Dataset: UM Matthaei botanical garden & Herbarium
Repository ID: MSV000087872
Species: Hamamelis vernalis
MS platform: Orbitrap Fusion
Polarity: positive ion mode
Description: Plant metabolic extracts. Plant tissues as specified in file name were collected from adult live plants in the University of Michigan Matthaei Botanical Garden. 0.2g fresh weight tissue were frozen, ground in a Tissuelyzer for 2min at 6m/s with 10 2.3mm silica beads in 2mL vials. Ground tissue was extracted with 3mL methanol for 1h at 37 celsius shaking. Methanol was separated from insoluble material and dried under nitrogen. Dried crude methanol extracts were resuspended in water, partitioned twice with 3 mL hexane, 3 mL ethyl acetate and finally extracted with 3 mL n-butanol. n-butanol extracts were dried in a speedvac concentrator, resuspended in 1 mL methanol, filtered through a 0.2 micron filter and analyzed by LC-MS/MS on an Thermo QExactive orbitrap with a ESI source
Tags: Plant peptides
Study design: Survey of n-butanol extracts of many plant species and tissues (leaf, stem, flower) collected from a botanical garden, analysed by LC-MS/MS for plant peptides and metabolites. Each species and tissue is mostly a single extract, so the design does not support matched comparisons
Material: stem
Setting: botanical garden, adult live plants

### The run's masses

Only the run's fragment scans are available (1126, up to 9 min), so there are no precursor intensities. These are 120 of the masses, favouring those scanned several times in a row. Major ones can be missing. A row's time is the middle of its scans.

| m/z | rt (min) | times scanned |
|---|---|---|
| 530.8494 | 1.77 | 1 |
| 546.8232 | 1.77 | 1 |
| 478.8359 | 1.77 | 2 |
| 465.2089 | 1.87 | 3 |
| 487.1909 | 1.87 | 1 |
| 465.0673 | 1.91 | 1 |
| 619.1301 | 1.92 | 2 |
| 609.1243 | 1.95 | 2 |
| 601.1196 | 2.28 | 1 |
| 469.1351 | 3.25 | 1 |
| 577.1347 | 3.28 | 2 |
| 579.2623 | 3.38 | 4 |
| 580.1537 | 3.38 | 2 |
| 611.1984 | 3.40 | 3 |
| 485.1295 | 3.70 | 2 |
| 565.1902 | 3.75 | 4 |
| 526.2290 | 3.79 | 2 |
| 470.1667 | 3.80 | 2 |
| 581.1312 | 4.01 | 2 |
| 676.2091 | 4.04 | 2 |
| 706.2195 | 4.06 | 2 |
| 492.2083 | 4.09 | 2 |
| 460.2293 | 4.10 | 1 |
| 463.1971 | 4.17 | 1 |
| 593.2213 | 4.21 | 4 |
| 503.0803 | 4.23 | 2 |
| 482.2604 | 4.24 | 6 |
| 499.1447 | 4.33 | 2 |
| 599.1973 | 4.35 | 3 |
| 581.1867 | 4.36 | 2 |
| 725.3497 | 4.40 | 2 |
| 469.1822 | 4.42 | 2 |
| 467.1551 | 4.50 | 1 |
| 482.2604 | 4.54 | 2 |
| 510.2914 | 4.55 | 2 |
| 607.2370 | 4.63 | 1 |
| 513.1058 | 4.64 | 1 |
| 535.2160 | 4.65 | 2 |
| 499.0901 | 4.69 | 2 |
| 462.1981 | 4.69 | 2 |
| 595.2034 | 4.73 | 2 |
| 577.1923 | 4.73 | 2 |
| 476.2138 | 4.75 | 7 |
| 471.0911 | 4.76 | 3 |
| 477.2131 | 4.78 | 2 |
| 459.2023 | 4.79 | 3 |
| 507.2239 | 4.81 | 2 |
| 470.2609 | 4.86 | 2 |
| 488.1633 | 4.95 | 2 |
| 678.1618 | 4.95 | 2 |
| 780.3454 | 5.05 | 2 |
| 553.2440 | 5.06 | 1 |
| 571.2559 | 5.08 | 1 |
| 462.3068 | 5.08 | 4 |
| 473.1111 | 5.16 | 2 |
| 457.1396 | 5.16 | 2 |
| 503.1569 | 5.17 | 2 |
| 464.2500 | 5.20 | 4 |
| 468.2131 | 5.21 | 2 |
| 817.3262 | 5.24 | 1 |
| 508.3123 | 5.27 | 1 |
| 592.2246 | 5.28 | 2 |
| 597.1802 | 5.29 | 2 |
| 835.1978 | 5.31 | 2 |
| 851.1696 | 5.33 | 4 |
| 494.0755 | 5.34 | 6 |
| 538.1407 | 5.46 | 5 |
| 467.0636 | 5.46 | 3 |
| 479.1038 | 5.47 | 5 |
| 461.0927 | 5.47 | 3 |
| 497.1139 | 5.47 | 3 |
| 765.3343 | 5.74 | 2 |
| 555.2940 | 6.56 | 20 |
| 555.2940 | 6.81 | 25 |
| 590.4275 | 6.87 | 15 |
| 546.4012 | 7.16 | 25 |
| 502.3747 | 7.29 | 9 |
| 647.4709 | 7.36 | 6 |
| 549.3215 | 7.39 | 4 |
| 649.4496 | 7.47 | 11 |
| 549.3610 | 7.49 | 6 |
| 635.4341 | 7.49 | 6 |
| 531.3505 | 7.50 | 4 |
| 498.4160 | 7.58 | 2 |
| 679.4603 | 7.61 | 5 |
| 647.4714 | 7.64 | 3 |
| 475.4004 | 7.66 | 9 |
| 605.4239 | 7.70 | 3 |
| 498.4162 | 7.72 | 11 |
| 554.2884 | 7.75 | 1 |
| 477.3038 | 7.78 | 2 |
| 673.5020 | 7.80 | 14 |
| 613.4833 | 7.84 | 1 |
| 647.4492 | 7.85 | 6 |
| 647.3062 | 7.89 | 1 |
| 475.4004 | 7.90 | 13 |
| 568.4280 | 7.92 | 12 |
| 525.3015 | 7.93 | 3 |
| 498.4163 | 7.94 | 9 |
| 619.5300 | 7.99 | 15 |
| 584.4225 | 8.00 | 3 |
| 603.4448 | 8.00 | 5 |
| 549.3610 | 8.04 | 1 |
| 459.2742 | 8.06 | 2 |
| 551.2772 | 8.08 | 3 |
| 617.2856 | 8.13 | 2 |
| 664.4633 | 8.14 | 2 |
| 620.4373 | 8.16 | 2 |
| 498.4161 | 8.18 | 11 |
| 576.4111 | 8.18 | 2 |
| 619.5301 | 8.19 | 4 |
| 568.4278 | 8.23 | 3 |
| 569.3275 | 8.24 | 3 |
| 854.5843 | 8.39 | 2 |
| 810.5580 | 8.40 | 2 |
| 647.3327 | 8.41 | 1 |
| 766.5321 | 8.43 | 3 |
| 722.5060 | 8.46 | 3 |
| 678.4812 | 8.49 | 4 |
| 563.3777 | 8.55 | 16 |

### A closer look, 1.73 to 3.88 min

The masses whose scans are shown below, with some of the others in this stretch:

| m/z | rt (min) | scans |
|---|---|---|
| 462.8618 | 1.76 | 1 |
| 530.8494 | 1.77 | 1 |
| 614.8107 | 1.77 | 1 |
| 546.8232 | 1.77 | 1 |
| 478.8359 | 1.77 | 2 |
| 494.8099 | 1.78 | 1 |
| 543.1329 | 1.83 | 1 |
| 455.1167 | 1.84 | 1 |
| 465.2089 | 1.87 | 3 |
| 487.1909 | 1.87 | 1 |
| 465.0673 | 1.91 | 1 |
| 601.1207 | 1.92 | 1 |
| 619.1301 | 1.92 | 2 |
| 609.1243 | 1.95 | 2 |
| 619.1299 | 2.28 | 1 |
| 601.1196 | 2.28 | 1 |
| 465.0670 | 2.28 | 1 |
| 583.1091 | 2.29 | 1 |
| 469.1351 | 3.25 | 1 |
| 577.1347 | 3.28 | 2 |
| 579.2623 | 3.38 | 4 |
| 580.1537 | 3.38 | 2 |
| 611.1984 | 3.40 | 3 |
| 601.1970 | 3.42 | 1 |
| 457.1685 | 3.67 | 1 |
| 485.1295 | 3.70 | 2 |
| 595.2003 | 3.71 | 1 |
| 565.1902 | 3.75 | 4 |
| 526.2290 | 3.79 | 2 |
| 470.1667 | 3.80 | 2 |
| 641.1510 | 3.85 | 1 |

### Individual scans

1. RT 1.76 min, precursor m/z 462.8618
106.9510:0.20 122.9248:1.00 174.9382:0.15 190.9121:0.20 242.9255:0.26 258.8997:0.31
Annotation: Reads as inorganic or metal-containing ion. (p = 0.80)

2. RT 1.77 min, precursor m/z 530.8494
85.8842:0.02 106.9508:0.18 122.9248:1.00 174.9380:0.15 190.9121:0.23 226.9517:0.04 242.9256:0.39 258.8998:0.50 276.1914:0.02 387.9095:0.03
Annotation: Reads as inorganic or metal-containing ion. (p = 0.80)

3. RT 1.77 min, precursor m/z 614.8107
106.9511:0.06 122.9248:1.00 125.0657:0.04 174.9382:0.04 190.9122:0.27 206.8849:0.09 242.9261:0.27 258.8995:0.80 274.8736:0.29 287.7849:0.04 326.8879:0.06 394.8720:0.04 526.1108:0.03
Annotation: Reads as inorganic or metal-containing ion. (p = 0.80)

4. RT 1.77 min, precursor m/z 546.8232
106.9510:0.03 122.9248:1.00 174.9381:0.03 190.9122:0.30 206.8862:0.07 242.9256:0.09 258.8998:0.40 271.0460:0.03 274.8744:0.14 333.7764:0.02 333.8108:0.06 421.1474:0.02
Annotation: Reads as inorganic or metal-containing ion. (p = 0.80)

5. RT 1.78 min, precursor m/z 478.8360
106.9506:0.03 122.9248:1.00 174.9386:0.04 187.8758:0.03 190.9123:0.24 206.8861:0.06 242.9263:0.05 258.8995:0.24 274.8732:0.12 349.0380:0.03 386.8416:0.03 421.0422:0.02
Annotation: Reads as inorganic or metal-containing ion. (p = 0.80)

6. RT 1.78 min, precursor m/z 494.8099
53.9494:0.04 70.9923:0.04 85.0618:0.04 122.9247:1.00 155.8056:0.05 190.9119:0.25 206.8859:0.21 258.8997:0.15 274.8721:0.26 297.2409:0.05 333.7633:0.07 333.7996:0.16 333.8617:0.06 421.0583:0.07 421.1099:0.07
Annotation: Reads as inorganic or metal-containing ion. (p = 0.80)

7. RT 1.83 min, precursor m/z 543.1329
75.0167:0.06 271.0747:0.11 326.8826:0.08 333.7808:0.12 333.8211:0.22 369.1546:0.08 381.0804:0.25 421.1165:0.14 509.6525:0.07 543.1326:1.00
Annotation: Losses from the precursor: C6H10O5 to 381.0804. The ion is C21H28NaO15+. A better scan would help confirm this.

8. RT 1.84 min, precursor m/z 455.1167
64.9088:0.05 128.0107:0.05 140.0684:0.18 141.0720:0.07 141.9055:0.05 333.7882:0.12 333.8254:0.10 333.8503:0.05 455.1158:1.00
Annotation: The ion is C18H24NaO12+. Another ion of the same compound would help confirm this.

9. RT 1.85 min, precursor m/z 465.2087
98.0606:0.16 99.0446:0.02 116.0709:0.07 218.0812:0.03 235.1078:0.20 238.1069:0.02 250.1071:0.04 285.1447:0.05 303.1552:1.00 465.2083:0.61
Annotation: Losses from the precursor: C6H10O5 to 303.1552. [M+H]+ of C19H32N2O11; a weak lead is COC1=C(NC(CCC(N)=O)COC2OC(CO)C(O)C(O)C2O)CC(O)(CO)CC1=O or something close to it. (p = 0.51).
Possible structures for C19H32N2O11 [M+H]+ (probability):
COC1=C(NC(CCC(N)=O)COC2OC(CO)C(O)C(O)C2O)CC(O)(CO)CC1=O (38%)
COC1=C(NC(CCC(N)=O)COC2C(CO)OC(O)C(O)C2O)CC(O)(CO)CC1=O (18%)
COC1=C(NC(CO)CCC(N)=O)CC(CO)(OC2C(CO)OC(O)C(O)C2O)CC1=O (3%)
not listed (41%)

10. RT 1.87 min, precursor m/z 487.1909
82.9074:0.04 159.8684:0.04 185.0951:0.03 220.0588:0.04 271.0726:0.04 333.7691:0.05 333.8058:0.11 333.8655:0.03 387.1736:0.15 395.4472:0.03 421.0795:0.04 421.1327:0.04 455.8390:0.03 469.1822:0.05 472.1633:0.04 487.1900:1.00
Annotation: Elutes with scan 9, and the two masses fit one molecule, C19H32N2O11, as [M+H]+ there and [M+Na]+ here. So this ion is probably C19H32N2NaO11+.

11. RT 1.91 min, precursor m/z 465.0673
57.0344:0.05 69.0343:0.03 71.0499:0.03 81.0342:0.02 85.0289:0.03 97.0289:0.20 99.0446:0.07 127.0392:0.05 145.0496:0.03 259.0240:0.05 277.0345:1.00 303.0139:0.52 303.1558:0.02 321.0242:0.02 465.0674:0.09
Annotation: Losses from the precursor: C6H10O5 to 303.0139. Likely formula C20H18O14 ([M+H-H2O]+, ion C20H17O13+). (p = 0.78). Likely class: Tannins.
Possible structures for C20H18O14 [M+H-H2O]+ (probability):
O=C1OCC2OC(O)C(O)C(OC(=O)c3cc(O)c(O)c(O)c3-c3c1cc(O)c(O)c3O)C2O (5%)
O=C1OCC2OC(O)C(OC(=O)c3cc(O)c(O)c(O)c3-c3c1cc(O)c(O)c3O)C(O)C2O (4%)
O=C1OC2C(O)OC(CO)C(O)C2OC(=O)c2cc(O)c(O)c(O)c2-c2c1cc(O)c(O)c2O (4%)
O=CC(O)C1OC(=O)c2cc(O)c(O)c(O)c2-c2c(cc(O)c(O)c2O)C(=O)OCC(O)C1O (4%)
O=C1OCC2OC(O)C(O)C(O)C2OC(=O)c2cc(O)c(O)c(O)c2-c2c1cc(O)c(O)c2O (4%)
not listed (79%)

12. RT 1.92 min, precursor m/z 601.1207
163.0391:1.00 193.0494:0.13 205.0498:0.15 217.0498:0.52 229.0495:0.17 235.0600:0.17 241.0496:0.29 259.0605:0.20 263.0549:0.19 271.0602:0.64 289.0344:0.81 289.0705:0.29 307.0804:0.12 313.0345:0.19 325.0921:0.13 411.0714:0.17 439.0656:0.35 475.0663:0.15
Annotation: Likely formula C28H24O15 ([M+H]+, ion C28H25O15+). (p = 0.82)

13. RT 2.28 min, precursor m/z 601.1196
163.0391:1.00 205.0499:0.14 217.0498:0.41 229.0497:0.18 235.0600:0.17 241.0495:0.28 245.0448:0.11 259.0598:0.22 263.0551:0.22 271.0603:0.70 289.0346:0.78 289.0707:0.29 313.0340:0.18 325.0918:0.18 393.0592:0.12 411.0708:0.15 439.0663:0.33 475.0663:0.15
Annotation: Losses from the precursor: C6H10O5 to 439.0663. Likely formula C28H24O15 ([M+H]+, ion C28H25O15+). (p = 0.82)

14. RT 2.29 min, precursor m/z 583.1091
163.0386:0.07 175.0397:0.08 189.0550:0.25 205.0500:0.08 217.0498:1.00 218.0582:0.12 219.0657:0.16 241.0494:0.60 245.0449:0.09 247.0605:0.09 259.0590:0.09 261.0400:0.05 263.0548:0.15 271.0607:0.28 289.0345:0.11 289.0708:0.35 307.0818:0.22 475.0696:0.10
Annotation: Elutes with scan 13, and together they fit one molecule, C28H24O15, as [M+H]+ there and [M+H-H2O]+ here. So this ion is probably C28H23O14+.

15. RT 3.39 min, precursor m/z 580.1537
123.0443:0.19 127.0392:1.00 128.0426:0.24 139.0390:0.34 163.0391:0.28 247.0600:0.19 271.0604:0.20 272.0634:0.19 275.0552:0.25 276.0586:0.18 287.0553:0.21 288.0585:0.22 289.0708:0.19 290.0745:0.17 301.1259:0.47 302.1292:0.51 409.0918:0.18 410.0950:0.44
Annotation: Low-mass fragments fit 127.0392 C6H7O3+, 123.0443 C7H7O2+.

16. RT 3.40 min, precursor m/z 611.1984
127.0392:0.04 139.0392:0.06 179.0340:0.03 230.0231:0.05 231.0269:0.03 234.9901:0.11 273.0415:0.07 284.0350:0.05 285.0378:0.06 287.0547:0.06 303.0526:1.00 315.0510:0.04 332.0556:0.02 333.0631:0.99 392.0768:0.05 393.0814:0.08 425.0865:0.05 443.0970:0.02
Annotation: Ion formula probably C28H35O15+. A better scan would help confirm this.

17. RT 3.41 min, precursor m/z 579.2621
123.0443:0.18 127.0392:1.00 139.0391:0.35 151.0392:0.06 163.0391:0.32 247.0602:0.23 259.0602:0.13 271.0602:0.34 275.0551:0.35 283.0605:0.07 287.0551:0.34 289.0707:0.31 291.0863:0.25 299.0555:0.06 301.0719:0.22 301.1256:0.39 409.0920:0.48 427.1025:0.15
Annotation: Low-mass fragments fit 139.0391 C7H7O3+, 127.0392 C6H7O3+, 123.0443 C7H7O2+.

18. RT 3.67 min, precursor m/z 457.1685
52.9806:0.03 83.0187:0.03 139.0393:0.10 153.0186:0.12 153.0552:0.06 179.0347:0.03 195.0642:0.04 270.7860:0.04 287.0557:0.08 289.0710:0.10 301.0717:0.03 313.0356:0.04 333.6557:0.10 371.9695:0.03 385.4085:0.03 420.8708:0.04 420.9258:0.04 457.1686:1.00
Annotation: Low-mass fragments fit 153.0552 C8H9O3+, 139.0393 C7H7O3+. Ranked ion formulas (unconfirmed): C25H29O6S+ 0.11.

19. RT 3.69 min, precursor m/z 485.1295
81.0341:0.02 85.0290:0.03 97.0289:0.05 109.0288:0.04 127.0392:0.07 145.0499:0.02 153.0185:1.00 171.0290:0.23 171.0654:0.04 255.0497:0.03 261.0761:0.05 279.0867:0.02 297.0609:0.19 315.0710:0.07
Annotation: [M+H]+ of C21H24O13; a weak lead is COc1cc(O)cc(OC)c1OC1OC(COC(=O)c2cc(O)c(O)c(O)c2)C(O)C(O)C1O or something close to it. (p = 0.53) Likely class: Organooxygen compounds.

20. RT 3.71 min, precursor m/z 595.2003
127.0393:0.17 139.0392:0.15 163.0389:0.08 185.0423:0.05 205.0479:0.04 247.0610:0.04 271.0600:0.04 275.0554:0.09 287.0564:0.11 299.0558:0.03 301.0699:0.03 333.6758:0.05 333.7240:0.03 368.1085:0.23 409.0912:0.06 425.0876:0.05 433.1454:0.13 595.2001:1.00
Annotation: Ion formula probably C26H36NaO14+. (p = 0.69)

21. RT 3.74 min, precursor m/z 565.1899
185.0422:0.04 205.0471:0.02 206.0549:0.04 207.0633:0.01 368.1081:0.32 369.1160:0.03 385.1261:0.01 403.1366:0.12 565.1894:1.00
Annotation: Losses from the precursor: C6H10O5 to 403.1366. Likely formula C25H34O13 ([M+Na]+, ion C25H34NaO13+). (p = 0.99).
Possible structures for C25H34O13 [M+Na]+ (probability):
COc1cc(C(O)C(CO)Oc2c(O)cc(CCCO)cc2OC2OC(CO)C(O)C(O)C2O)ccc1O (13%)
not listed (87%)

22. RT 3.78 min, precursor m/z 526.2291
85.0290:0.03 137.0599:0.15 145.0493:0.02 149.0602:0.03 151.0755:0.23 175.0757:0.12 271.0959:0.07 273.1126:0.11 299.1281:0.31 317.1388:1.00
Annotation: [M+NH4]+ of C25H32O11; a weak lead is 4,7'-Epoxy-3'-methoxy-4',5,9,9'-lignanetetrol 9'-glucoside, COc1cc(C2Oc3c(O)cc(CCCO)cc3C2COC2OC(CO)C(O)C(O)C2O)ccc1O or something close to it. (p = 0.52). Likely class: 2-arylbenzofuran flavonoids.
Possible structures for C25H32O11 [M+NH4]+ (probability):
4,7'-Epoxy-3'-methoxy-4',5,9,9'-lignanetetrol 9'-glucoside, COc1cc(C2Oc3c(O)cc(CCCO)cc3C2COC2OC(CO)C(O)C(O)C2O)ccc1O (28%)
Massonianoside D, COc1cc(C2Oc3c(O)cc(CCCO)cc3C2CO)ccc1OC1OC(CO)C(O)C(O)C1O (4%)
not listed (68%)

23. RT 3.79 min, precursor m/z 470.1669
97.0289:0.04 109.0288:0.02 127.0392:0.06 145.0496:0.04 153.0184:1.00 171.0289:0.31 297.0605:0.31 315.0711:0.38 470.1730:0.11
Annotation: [M+NH4]+ of C21H24O11; a weak lead is O=C(OCC1OC(Oc2ccc(CCO)cc2)C(O)C(O)C1O)c1cc(O)c(O)c(O)c1 or something close to it. (p = 0.52).
Possible structures for C21H24O11 [M+NH4]+ (probability):
6'-O-Galloylsalidroside, O=C(OCC1OC(OCCc2ccc(O)cc2)C(O)C(O)C1O)c1cc(O)c(O)c(O)c1 (10%)
O=C(OCC1OC(Oc2ccc(CCO)cc2)C(O)C(O)C1O)c1cc(O)c(O)c(O)c1 (10%)
not listed (80%)

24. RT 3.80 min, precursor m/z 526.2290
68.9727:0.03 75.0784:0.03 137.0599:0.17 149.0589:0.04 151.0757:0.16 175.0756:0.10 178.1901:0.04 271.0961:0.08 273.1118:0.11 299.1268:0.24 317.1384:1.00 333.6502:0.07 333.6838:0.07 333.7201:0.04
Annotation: [M+NH4]+ of C25H32O11; a weak lead is 4,7'-Epoxy-3'-methoxy-4',5,9,9'-lignanetetrol 9'-glucoside, COc1cc(C2Oc3c(O)cc(CCCO)cc3C2COC2OC(CO)C(O)C(O)C2O)ccc1O or something close to it. (p = 0.52). Likely class: 2-arylbenzofuran flavonoids.
Possible structures for C25H32O11 [M+NH4]+ (probability):
4,7'-Epoxy-3'-methoxy-4',5,9,9'-lignanetetrol 9'-glucoside, COc1cc(C2Oc3c(O)cc(CCCO)cc3C2COC2OC(CO)C(O)C(O)C2O)ccc1O (28%)
Massonianoside D, COc1cc(C2Oc3c(O)cc(CCCO)cc3C2CO)ccc1OC1OC(CO)C(O)C(O)C1O (4%)
not listed (68%)

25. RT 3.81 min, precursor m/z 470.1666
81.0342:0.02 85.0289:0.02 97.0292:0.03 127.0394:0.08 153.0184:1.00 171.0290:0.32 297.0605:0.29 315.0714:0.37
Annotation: [M+NH4]+ of C21H24O11; a weak lead is O=C(OCC1OC(Oc2ccc(CCO)cc2)C(O)C(O)C1O)c1cc(O)c(O)c(O)c1 or something close to it. (p = 0.52).
Possible structures for C21H24O11 [M+NH4]+ (probability):
6'-O-Galloylsalidroside, O=C(OCC1OC(OCCc2ccc(O)cc2)C(O)C(O)C1O)c1cc(O)c(O)c(O)c1 (10%)
O=C(OCC1OC(Oc2ccc(CCO)cc2)C(O)C(O)C1O)c1cc(O)c(O)c(O)c1 (10%)
not listed (80%)

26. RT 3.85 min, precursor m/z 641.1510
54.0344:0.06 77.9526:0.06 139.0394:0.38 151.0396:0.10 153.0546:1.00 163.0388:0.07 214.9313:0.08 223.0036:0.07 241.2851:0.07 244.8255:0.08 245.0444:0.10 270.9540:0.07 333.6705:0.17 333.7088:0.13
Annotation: Low-mass fragments fit 139.0394 C7H7O3+. Ranked ion formulas (unconfirmed): C32H33O10S2+ 0.53. Top candidate: [M+H]+ of C32H32O10S2.

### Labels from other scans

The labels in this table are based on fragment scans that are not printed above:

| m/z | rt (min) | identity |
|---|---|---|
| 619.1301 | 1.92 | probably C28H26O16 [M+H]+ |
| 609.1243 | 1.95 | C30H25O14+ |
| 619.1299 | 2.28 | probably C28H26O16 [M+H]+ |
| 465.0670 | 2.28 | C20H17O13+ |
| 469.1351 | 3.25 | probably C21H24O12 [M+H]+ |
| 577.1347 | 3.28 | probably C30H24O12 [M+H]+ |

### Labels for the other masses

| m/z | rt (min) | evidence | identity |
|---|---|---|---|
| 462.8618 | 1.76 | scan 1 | probably an inorganic or metal-containing ion |
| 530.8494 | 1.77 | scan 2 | probably an inorganic or metal-containing ion |
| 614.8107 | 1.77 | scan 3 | probably an inorganic or metal-containing ion |
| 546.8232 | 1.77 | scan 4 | probably an inorganic or metal-containing ion |
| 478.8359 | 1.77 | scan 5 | probably an inorganic or metal-containing ion |
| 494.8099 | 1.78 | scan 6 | probably an inorganic or metal-containing ion |
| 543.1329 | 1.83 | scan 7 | probably C21H28NaO15+ |
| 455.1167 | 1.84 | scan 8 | probably C18H24NaO12+ |
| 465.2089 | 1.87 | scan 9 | tentatively COC1=C(NC(CCC(N)=O)COC2OC(CO)C(O)C(O)C2O)CC(O)(CO)CC1=O or an isomer, C19H32N2O11 [M+H]+ |
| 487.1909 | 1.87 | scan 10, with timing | probably [M+Na]+ of the molecule that gives 465.2089 (C19H32N2O11) |
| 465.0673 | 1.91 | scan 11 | probably C20H18O14 [M+H-H2O]+ |
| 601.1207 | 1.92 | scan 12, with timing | probably [M+H-H2O]+ of the molecule that gives 619.1301 (C28H26O16) |
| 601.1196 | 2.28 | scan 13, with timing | probably [M+H-H2O]+ of the molecule that gives 619.1299 (C28H26O16) |
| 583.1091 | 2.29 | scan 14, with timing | probably [M+H-2H2O]+ of the molecule that gives 619.1299 (C28H26O16) |
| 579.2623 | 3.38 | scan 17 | not assigned |
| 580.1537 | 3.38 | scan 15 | not assigned |
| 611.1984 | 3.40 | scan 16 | tentatively C28H35O15+ |
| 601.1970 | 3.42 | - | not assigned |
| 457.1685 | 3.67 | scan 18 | not assigned |
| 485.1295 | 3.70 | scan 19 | tentatively COc1cc(O)cc(OC)c1OC1OC(COC(=O)c2cc(O)c(O)c(O)c2)C(O)C(O)C1O or an isomer, C21H24O13 [M+H]+ |
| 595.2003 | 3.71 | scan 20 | tentatively C26H36NaO14+ |
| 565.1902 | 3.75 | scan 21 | probably C25H34O13 [M+Na]+ |
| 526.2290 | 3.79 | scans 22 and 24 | tentatively 4,7'-Epoxy-3'-methoxy-4',5,9,9'-lignanetetrol 9'-glucoside or an isomer, C25H32O11 [M+NH4]+ |
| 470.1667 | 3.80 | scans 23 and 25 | tentatively O=C(OCC1OC(Oc2ccc(CCO)cc2)C(O)C(O)C1O)c1cc(O)c(O)c(O)c1 or an isomer, C21H24O11 [M+NH4]+ |
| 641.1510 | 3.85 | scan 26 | not assigned |

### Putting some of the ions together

- At 1.87 min, 2 masses probably come from one molecule, tentatively COC1=C(NC(CCC(N)=O)COC2OC(CO)C(O)C(O)C2O)CC(O)(CO)CC1=O or an isomer (C19H32N2O11): 465.2089 [M+H]+ and 487.1909 [M+Na]+.
- At 1.92 min, 2 masses probably come from one molecule, C28H26O16: 619.1301 [M+H]+ and 601.1207 [M+H-H2O]+.
- At 2.28 min, 3 masses probably come from one molecule, C28H26O16: 619.1299 [M+H]+, 601.1196 [M+H-H2O]+ and 583.1091 [M+H-2H2O]+.